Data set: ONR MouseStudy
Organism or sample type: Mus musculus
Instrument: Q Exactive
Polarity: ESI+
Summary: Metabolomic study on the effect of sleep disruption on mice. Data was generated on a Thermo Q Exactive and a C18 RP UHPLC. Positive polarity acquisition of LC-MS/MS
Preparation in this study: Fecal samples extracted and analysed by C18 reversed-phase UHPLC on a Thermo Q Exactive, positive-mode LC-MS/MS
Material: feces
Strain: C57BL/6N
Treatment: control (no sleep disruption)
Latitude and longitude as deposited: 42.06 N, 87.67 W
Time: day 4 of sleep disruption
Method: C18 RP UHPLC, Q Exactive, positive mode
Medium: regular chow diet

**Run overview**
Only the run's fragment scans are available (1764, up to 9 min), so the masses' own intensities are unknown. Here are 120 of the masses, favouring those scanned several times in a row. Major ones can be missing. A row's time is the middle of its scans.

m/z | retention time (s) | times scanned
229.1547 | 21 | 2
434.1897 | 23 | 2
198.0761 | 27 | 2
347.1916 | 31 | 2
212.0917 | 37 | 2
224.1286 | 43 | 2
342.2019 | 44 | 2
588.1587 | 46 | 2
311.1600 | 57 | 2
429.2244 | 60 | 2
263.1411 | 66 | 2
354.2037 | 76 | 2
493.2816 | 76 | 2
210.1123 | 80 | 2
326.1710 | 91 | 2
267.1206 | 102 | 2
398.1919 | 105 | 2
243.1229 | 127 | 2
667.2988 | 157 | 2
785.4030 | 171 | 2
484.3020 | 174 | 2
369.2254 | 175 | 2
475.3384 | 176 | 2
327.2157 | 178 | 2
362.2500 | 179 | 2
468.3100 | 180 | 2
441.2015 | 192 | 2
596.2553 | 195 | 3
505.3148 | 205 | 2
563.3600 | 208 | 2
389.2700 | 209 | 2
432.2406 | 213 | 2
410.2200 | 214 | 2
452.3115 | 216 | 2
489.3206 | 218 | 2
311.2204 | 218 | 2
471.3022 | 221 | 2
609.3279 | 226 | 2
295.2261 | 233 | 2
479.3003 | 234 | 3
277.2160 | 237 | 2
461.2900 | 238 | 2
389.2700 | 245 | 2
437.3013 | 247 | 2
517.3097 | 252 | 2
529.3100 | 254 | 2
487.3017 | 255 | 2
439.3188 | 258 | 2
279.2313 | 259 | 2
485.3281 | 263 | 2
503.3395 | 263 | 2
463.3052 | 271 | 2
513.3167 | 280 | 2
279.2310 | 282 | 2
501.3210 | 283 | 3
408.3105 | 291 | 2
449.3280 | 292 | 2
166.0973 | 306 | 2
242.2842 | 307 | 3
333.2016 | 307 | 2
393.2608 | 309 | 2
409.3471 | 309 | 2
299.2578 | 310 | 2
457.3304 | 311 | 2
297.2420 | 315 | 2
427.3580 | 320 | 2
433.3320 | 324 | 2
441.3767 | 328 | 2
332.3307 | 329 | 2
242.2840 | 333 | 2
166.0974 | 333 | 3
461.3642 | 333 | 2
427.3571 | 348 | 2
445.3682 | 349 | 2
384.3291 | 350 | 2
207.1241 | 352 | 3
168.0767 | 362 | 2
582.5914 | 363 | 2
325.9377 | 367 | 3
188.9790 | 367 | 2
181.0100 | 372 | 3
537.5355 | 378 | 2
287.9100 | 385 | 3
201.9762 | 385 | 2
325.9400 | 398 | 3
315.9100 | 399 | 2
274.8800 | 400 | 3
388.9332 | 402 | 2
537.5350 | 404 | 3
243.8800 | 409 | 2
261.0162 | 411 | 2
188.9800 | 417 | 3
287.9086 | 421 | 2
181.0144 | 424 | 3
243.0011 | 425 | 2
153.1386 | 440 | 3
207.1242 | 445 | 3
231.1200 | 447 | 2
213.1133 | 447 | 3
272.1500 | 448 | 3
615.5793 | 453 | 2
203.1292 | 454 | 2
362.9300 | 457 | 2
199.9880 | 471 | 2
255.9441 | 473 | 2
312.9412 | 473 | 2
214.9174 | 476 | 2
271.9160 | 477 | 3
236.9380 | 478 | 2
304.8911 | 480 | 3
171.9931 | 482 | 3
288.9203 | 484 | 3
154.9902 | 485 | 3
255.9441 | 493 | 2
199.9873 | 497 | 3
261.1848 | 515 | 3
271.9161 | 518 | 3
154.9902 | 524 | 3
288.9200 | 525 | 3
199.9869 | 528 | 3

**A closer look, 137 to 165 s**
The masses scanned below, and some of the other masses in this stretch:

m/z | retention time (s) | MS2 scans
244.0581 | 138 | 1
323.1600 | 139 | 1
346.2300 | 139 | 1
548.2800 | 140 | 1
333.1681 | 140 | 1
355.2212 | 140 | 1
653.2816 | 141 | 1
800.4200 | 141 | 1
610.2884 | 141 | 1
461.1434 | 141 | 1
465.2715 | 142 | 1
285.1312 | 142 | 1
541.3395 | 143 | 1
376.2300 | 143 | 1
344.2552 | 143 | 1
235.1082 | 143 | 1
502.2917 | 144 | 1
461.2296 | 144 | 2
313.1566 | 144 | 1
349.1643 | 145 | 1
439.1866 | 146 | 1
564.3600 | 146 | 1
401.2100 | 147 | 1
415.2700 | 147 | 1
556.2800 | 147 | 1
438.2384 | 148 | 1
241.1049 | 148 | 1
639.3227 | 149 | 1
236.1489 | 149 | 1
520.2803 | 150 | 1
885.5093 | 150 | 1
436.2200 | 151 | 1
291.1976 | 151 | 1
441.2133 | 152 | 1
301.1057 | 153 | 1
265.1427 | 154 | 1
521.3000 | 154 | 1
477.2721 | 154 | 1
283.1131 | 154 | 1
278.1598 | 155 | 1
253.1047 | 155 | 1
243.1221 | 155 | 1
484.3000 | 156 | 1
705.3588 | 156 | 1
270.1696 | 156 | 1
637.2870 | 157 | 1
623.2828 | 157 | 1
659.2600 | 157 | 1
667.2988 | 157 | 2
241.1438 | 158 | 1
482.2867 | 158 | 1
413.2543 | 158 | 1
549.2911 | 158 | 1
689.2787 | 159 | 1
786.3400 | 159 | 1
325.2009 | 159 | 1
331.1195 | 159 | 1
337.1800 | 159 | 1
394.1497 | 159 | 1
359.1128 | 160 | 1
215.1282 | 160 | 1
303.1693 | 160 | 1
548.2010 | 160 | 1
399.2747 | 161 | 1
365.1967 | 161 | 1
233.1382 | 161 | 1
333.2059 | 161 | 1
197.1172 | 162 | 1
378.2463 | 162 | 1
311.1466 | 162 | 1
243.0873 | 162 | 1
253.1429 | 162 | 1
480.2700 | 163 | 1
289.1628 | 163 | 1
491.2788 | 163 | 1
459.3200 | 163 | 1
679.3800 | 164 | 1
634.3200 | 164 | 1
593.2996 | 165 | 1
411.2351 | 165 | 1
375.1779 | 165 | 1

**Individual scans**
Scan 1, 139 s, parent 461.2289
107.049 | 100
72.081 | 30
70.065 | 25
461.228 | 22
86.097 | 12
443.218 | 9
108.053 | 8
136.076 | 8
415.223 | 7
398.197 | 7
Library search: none. No confident formula. By mass alone: 86.097 C5H12N+, 72.081 C4H10N+, 70.065 C4H8N+.

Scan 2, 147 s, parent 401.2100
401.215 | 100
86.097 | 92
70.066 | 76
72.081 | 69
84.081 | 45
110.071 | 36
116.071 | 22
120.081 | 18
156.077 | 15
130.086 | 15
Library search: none. Ranked ion formulas (unconfirmed): C19H33N2O5S+, score 0.59. The first would be C19H32N2O5S as [M+H]+. Assuming C19H33N2O5S+: fragment formulas: 130.086 C6H12NO2+, 120.081 C8H10N+, 116.071 C5H10NO2+, 86.097 C5H12N+, 84.081 C5H10N+, 72.081 C4H10N+, 70.066 C4H8N+.

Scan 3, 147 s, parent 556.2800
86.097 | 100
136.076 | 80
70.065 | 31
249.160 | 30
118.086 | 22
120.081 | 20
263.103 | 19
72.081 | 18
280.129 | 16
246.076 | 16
Composition C28H38N5O7+; not identified further. Estimated probability 0.98. Likely class: Polypeptides.
Annotated peaks:
  m/z 70.065 C4H8N+
  m/z 72.081 C4H10N+
  m/z 86.097 C5H12N+
  m/z 118.086 C5H12NO2+
  m/z 120.081 C8H10N+
  m/z 136.076 C8H10NO+
  m/z 249.160 C14H21N2O2+
  m/z 263.103 C13H15N2O4+
  m/z 280.129 C13H18N3O4+

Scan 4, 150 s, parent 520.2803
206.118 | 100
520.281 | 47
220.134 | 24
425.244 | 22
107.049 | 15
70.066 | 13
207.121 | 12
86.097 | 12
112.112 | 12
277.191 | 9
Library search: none. No confident formula. By mass alone: 112.112 C7H14N+, 86.097 C5H12N+, 70.066 C4H8N+.

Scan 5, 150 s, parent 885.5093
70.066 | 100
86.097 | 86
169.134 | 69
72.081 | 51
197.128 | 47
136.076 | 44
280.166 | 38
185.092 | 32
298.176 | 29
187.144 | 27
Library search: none. No confident formula. By mass alone: 86.097 C5H12N+, 72.081 C4H10N+, 70.066 C4H8N+.

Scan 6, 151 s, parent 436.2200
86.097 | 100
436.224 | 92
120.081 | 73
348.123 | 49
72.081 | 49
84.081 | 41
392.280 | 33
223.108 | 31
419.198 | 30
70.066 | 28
Ion formula probably C20H35KN3O5+. This ion alone may not settle the call. Estimated probability 0.83.
Annotated peaks:
  m/z 70.066 C4H8N+
  m/z 72.081 C4H10N+
  m/z 84.081 C5H10N+
  m/z 86.097 C5H12N+
  m/z 120.081 C8H10N+
  m/z 348.123 C16H23KNO5+ (C4H12N2 lost)
  m/z 419.198 C20H32KN2O5+ (NH3 lost)
  m/z 436.224 C20H35KN3O5+ precursor

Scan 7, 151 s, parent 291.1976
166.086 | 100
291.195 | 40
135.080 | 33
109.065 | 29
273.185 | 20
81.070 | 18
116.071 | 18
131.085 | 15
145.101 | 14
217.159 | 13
Composition C18H27O3+; not identified further. Estimated probability 1.00.
Annotated peaks:
  m/z 81.070 C6H9+
  m/z 109.065 C7H9O+
  m/z 131.085 C10H11+
  m/z 135.080 C9H11O+
  m/z 145.101 C11H13+
  m/z 217.159 C15H21O+ (C3H6O2 lost)
  m/z 273.185 C18H25O2+ (H2O lost)
  m/z 291.195 C18H27O3+ precursor

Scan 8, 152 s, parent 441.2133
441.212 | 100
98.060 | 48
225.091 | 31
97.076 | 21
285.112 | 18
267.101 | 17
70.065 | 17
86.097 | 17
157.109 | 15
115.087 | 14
Ion C23H29N4O5+, likely [M+H]+ of C23H28N4O5; structure open. Estimated probability 0.77.
Structure candidates for C23H28N4O5 [M+H]+, most likely first:
  N=C(N)NCCCCNC(=O)C1c2cc(CCC(=O)O)ccc2OC1c1ccc(O)cc1 (in silico): 0.13
  N=C(N)NCCCCNC(=O)C1C(c2ccc(O)cc2)C(C(=O)O)C1c1ccc(O)cc1 (in silico): 0.03
  none of these: 0.84
Annotated peaks:
  m/z 70.065 C4H8N+
  m/z 86.097 C5H12N+
  m/z 97.076 C5H9N2+
  m/z 98.060 C5H8NO+
  m/z 115.087 C5H11N2O+
  m/z 157.109 C6H13N4O+
  m/z 225.091 C15H13O2+
  m/z 267.101 C17H15O3+
  m/z 285.112 C17H17O4+
  m/z 441.212 C23H29N4O5+ precursor

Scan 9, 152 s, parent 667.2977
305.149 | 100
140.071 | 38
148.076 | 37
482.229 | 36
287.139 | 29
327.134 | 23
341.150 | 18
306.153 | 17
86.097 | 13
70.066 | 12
Ion C34H43N4O10+, likely [M+H]+ of C34H42N4O10; structure open. Estimated probability 0.76.
Structure candidates for C34H42N4O10 [M+H]+, most likely first:
  COC(=O)C1C(=O)c2c([nH]c(CC3NC(=O)C(C)=C3CCO)c2C)C1c1[nH]c(CC2NC(=O)C(C(O)CO)=C2C)c(C)c1CCC(=O)O (in silico): 0.07
  Cc1c(C=O)[nH]c(Cc2[nH]c3c(c2C)C(=O)C(C(=O)O)C3c2[nH]c(CC3NC(=O)C(C(O)CO)C3C)c(C)c2CCC(=O)O)c1CCO (in silico): 0.03
  none of these: 0.90
Annotated peaks:
  m/z 70.066 C4H8N+
  m/z 86.097 C5H12N+
  m/z 140.071 C7H10NO2+
  m/z 148.076 C9H10NO+
  m/z 287.139 C16H19N2O3+
  m/z 305.149 C16H21N2O4+
  m/z 327.134 C18H19N2O4+
  m/z 341.150 C19H21N2O4+

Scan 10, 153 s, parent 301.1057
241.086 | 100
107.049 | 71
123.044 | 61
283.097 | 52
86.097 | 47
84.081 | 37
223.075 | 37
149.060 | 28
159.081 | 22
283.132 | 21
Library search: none. Ranked ion formulas (unconfirmed): C12H18ClN4O3+, score 0.10. Losses from the precursor: H2O to 283.097, C2H4O2 to 241.086. By mass alone: 86.097 C5H12N+, 84.081 C5H10N+.

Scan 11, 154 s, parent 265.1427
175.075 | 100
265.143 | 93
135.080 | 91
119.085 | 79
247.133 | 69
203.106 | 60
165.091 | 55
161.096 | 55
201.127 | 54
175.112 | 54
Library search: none. No confident formula. Losses from the precursor: H2O to 247.133, CH2O2 + H2O to 201.127, C6H10O4 to 119.085. By mass alone: 119.085 C9H11+.

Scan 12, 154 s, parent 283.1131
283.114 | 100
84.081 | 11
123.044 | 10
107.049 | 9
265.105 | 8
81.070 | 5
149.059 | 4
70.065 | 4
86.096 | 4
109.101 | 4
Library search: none. No confident formula. By mass alone: 109.101 C8H13+, 86.096 C5H12N+, 84.081 C5H10N+, 81.070 C6H9+, 70.065 C4H8N+.

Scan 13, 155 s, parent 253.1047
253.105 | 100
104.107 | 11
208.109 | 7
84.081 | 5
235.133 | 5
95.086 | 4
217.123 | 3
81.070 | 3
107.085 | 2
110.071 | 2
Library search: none. No confident formula. By mass alone: 107.085 C8H11+, 104.107 C5H14NO+, 95.086 C7H11+, 84.081 C5H10N+, 81.070 C6H9+.

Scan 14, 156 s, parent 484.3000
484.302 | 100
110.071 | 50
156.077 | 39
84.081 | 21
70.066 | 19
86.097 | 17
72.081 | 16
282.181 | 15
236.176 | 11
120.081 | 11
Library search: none. Ranked ion formulas (unconfirmed): C24H42N3O7+, score 0.43. By mass alone: 120.081 C8H10N+, 86.097 C5H12N+, 84.081 C5H10N+, 72.081 C4H10N+, 70.066 C4H8N+.

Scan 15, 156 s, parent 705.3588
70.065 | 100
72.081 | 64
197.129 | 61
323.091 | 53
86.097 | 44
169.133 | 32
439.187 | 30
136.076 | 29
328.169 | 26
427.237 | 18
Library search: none. No confident formula. By mass alone: 86.097 C5H12N+, 72.081 C4H10N+, 70.065 C4H8N+.

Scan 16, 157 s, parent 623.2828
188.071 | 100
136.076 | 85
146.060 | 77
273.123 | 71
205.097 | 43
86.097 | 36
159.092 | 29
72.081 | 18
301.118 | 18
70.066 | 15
Ion formula probably C31H39N6O8+. Estimated probability 0.76.
Annotated peaks:
  m/z 70.066 C4H8N+
  m/z 72.081 C4H10N+
  m/z 86.097 C5H12N+
  m/z 136.076 C8H10NO+
  m/z 146.060 C9H8NO+
  m/z 159.092 C10H11N2+
  m/z 188.071 C11H10NO2+
  m/z 205.097 C11H13N2O2+
  m/z 273.123 C15H17N2O3+

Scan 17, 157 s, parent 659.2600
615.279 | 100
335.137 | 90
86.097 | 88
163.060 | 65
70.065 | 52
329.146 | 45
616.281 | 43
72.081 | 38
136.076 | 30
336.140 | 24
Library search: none. No confident formula. By mass alone: 86.097 C5H12N+, 72.081 C4H10N+, 70.065 C4H8N+.

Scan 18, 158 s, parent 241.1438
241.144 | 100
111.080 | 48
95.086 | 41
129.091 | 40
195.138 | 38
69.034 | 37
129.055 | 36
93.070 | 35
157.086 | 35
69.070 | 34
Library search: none. No confident formula. Losses from the precursor: CH2O2 to 195.138, C6H10O4 to 95.086. By mass alone: 95.086 C7H11+, 93.070 C7H9+, 69.070 C5H9+.

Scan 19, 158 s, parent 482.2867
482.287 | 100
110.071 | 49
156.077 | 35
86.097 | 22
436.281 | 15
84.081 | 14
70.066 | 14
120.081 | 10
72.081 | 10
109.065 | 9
Ion formula probably C24H40N3O7+. This spectrum alone may not be enough to confirm it. Estimated probability 0.52.
Annotated peaks:
  m/z 70.066 C4H8N+
  m/z 72.081 C4H10N+
  m/z 84.081 C5H10N+
  m/z 86.097 C5H12N+
  m/z 109.065 C7H9O+
  m/z 110.071 C5H8N3+
  m/z 120.081 C8H10N+
  m/z 156.077 C6H10N3O2+
  m/z 436.281 C23H38N3O5+ (CH2O2 lost)
  m/z 482.287 C24H40N3O7+ precursor

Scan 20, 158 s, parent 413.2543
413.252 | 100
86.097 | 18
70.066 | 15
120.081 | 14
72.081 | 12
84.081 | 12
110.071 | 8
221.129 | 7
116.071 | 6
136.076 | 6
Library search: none. Ranked ion formulas (unconfirmed): C23H33N4O3+, score 0.46. By mass alone: 120.081 C8H10N+, 116.071 C5H10NO2+, 86.097 C5H12N+, 84.081 C5H10N+, 72.081 C4H10N+, 70.066 C4H8N+.

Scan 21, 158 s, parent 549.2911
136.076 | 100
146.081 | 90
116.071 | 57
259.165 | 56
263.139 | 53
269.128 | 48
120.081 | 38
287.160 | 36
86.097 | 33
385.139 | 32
Ion C27H41N4O8+, likely [M+H]+ of C27H40N4O8; structure open. Estimated probability 0.97.
Annotated peaks:
  m/z 86.097 C5H12N+
  m/z 116.071 C5H10NO2+
  m/z 120.081 C8H10N+
  m/z 136.076 C8H10NO+
  m/z 146.081 C6H12NO3+
  m/z 259.165 C12H23N2O4+
  m/z 263.139 C14H19N2O3+
  m/z 269.128 C16H17N2O2+
  m/z 287.160 C13H23N2O5+

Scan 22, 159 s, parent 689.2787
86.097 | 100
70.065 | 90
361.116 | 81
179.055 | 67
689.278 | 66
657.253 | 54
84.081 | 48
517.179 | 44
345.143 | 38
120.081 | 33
Appears at about the same time as scan 9, and the two masses fit one molecule, C34H42N4O10, as [M+H]+ there and [M+Na]+ here. The ion is then C34H42N4NaO10+.
Annotated peaks:
  m/z 70.065 C4H8N+
  m/z 84.081 C5H10N+
  m/z 86.097 C5H12N+
  m/z 120.081 C8H10N+
  m/z 657.253 C33H38N4NaO9+ (CH4O lost)
  m/z 689.278 C34H42N4NaO10+ precursor

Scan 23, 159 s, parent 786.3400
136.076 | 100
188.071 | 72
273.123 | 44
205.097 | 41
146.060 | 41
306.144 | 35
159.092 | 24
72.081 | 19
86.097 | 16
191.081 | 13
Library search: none. No confident formula. By mass alone: 86.097 C5H12N+, 72.081 C4H10N+.

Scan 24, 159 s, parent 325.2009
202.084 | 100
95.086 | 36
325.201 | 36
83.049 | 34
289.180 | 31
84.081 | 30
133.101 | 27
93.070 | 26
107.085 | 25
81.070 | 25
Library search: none. Ranked ion formulas (unconfirmed): C19H25N4O+, score 0.08. Losses from the precursor: 2 H2O to 289.180. By mass alone: 133.101 C10H13+, 107.085 C8H11+, 95.086 C7H11+, 93.070 C7H9+, 84.081 C5H10N+, 81.070 C6H9+.

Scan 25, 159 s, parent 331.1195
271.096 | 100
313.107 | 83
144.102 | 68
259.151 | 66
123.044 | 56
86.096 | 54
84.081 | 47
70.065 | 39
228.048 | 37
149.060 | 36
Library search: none. Ranked ion formulas (unconfirmed): C19H15N4O2+, score 0.18. By mass alone: 86.096 C5H12N+, 84.081 C5H10N+, 70.065 C4H8N+.

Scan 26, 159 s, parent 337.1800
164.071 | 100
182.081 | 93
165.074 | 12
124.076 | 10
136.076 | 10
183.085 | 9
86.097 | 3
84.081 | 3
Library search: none. Ranked ion formulas (unconfirmed): C14H29N2O5S+, score 0.16.

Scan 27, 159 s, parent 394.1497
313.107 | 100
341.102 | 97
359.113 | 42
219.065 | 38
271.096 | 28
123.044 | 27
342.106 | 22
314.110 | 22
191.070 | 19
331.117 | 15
Ion C19H24NO8+, likely [M+NH4]+ of C19H20O8; structure open. Estimated probability 0.98.
Annotated peaks:
  m/z 123.044 C7H7O2+
  m/z 191.070 C11H11O3+
  m/z 219.065 C12H11O4+
  m/z 271.096 C16H15O4+
  m/z 313.107 C18H17O5+
  m/z 331.117 C18H19O6+ (CH5NO2 lost)
  m/z 341.102 C19H17O6+ (2 H2O + NH3 lost)
  m/z 359.113 C19H19O7+ (H2O + NH3 lost)

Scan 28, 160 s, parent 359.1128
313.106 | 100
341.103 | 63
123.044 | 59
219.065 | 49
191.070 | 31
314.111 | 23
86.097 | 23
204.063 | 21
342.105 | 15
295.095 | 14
Comes out with scan 27, and the two masses fit one molecule, C19H20O8, as [M+NH4]+ there and [M+H-H2O]+ here. Going by this scan only: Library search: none. Ranked ion formulas (unconfirmed): C20H15N4O3+, score 0.42. Losses from the precursor: H2O to 341.103, CH2O2 to 313.106, CH2O2 + H2O to 295.095. By mass alone: 86.097 C5H12N+.

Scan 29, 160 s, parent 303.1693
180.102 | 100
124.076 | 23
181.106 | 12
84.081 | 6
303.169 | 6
Ion formula probably C17H23N2O3+. Estimated probability 0.53.
Annotated peaks:
  m/z 84.081 C5H10N+
  m/z 124.076 C7H10NO+
  m/z 180.102 C10H14NO2+
  m/z 303.169 C17H23N2O3+ precursor

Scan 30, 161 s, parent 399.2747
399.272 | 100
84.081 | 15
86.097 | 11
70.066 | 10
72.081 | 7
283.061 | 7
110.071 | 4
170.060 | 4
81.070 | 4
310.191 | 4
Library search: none. No confident formula. By mass alone: 86.097 C5H12N+, 84.081 C5H10N+, 81.070 C6H9+, 72.081 C4H10N+, 70.066 C4H8N+.

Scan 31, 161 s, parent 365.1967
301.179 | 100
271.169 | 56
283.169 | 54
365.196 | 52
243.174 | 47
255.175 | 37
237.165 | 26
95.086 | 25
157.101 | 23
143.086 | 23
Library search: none. No confident formula. Losses from the precursor: CH2O2 + H2O to 301.179. By mass alone: 157.101 C12H13+, 143.086 C11H11+, 95.086 C7H11+.

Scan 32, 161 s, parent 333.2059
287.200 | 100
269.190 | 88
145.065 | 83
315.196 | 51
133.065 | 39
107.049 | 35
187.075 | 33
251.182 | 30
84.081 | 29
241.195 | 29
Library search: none. No confident formula. Losses from the precursor: H2O to 315.196, CH2O2 to 287.200, CH2O2 + H2O to 269.190. By mass alone: 84.081 C5H10N+.

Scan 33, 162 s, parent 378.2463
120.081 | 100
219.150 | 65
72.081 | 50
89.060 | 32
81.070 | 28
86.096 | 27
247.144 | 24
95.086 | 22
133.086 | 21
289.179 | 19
Ion formula probably C18H36NO7+. A better scan would help confirm this. Estimated probability 0.64.
Annotated peaks:
  m/z 81.070 C6H9+
  m/z 89.060 C4H9O2+
  m/z 95.086 C7H11+
  m/z 133.086 C6H13O3+
  m/z 289.179 C18H25O3+

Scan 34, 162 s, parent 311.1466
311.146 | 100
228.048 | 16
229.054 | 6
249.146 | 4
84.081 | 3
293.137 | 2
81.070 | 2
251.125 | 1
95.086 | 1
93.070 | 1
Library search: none. No confident formula. Losses from the precursor: H2O to 293.137. By mass alone: 95.086 C7H11+, 93.070 C7H9+, 84.081 C5H10N+, 81.070 C6H9+.

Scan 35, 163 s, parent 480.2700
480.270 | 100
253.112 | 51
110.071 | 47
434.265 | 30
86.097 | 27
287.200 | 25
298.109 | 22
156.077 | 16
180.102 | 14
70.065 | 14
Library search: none. Ranked ion formulas (unconfirmed): C24H38N3O7+, score 0.59. The first would be C24H37N3O7 as [M+H]+. Assuming C24H38N3O7+: assigned ions: 434.265 C23H36N3O5+, 287.200 C19H27O2+, 180.102 C10H14NO2+, 156.077 C6H10N3O2+, 110.071 C5H8N3+, 86.097 C5H12N+, 70.065 C4H8N+. Losses from the precursor: CH2O2 to 434.265.

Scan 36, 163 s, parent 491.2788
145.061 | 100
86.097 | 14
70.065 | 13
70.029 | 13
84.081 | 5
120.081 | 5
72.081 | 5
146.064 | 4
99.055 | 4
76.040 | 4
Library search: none. No confident formula. By mass alone: 120.081 C8H10N+, 86.097 C5H12N+, 84.081 C5H10N+, 70.065 C4H8N+, 70.029 C3H4NO+.

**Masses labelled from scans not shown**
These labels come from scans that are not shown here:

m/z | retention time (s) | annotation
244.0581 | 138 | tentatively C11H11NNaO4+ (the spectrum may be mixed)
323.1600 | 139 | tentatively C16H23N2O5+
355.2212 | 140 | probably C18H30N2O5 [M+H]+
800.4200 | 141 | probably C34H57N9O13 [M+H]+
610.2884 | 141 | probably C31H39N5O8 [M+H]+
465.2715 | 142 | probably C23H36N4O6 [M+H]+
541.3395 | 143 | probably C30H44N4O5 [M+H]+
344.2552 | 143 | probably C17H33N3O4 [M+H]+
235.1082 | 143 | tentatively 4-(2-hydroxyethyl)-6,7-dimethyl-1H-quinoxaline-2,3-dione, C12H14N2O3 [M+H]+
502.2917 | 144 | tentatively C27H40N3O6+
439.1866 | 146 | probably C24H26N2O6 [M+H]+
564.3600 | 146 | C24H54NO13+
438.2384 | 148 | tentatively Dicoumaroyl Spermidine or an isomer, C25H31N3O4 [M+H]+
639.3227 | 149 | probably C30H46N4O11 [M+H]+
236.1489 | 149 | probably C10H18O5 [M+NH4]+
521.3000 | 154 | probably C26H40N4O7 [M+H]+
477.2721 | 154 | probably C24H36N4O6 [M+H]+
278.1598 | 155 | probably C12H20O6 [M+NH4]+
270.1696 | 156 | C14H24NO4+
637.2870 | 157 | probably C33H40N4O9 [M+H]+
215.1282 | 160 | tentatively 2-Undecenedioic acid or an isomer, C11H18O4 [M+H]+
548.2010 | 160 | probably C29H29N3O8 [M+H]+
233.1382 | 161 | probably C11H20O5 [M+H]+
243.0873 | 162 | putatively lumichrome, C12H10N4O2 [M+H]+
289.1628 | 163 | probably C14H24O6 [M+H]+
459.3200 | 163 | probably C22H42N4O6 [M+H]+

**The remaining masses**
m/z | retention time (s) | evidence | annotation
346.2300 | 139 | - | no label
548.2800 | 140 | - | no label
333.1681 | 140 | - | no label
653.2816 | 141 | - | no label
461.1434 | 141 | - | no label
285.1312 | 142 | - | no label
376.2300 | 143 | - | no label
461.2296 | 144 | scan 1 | no label
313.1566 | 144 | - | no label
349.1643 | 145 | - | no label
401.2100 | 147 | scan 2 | no label
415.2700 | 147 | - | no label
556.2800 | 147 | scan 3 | C28H38N5O7+
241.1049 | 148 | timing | probably [M+Na]+ of the molecule that gives 236.1489 (C10H18O5)
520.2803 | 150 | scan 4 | no label
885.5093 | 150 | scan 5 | no label
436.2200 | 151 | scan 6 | tentatively C20H35KN3O5+
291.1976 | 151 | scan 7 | C18H27O3+
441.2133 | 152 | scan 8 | probably C23H28N4O5 [M+H]+
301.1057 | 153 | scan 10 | no label
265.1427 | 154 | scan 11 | no label
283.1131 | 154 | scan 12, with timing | probably [M+Na]+ of the molecule that gives 278.1598 (C12H20O6)
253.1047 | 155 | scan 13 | no label
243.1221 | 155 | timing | probably [M+H-H2O]+ of the molecule that gives 278.1598 (C12H20O6)
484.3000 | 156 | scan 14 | no label
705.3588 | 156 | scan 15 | no label
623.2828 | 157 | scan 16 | tentatively C31H39N6O8+
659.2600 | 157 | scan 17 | no label
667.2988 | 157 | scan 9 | probably C34H42N4O10 [M+H]+
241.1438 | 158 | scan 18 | no label
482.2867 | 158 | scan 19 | tentatively C24H40N3O7+
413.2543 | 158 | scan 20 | no label
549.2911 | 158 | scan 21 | probably C27H40N4O8 [M+H]+
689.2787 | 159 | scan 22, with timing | probably [M+Na]+ of the molecule that gives 667.2988 (C34H42N4O10)
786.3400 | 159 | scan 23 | no label
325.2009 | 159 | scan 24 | no label
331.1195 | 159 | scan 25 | no label
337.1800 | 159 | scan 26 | no label
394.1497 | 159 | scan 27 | probably C19H20O8 [M+NH4]+
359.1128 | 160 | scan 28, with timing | probably [M+H-H2O]+ of the molecule that gives 394.1497 (C19H20O8)
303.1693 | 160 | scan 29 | tentatively C17H23N2O3+
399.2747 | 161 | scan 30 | no label
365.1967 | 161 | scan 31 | no label
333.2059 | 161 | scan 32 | no label
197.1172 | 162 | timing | probably [M+H-H2O]+ of the molecule that gives 215.1282 (tentatively 2-Undecenedioic acid or an isomer)
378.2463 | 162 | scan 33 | tentatively C18H36NO7+
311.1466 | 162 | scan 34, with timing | probably [M+Na]+ of the molecule that gives 289.1628 (C14H24O6)
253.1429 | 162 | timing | probably [M+H-2H2O]+ of the molecule that gives 289.1628 (C14H24O6)
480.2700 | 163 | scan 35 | no label
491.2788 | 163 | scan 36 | no label
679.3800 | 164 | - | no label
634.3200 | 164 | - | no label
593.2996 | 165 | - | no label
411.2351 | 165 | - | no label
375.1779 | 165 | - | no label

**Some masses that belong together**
- At 149 s, 2 masses probably come from one molecule, C10H18O5: 236.1489 [M+NH4]+ and 241.1049 [M+Na]+.
- At 155 s, 3 masses probably come from one molecule, C12H20O6: 278.1598 [M+NH4]+, 283.1131 [M+Na]+ and 243.1221 [M+H-H2O]+.
- At 157 s, 2 masses probably come from one molecule, C34H42N4O10: 667.2988 [M+H]+ and 689.2787 [M+Na]+.
- At 159 s, 2 masses probably come from one molecule, C19H20O8: 394.1497 [M+NH4]+ and 359.1128 [M+H-H2O]+.
- At 160 s, 2 masses probably come from one molecule, tentatively 2-Undecenedioic acid or an isomer (C11H18O4): 215.1282 [M+H]+ and 197.1172 [M+H-H2O]+.
- At 163 s, 3 masses probably come from one molecule, C14H24O6: 289.1628 [M+H]+, 311.1466 [M+Na]+ and 253.1429 [M+H-2H2O]+.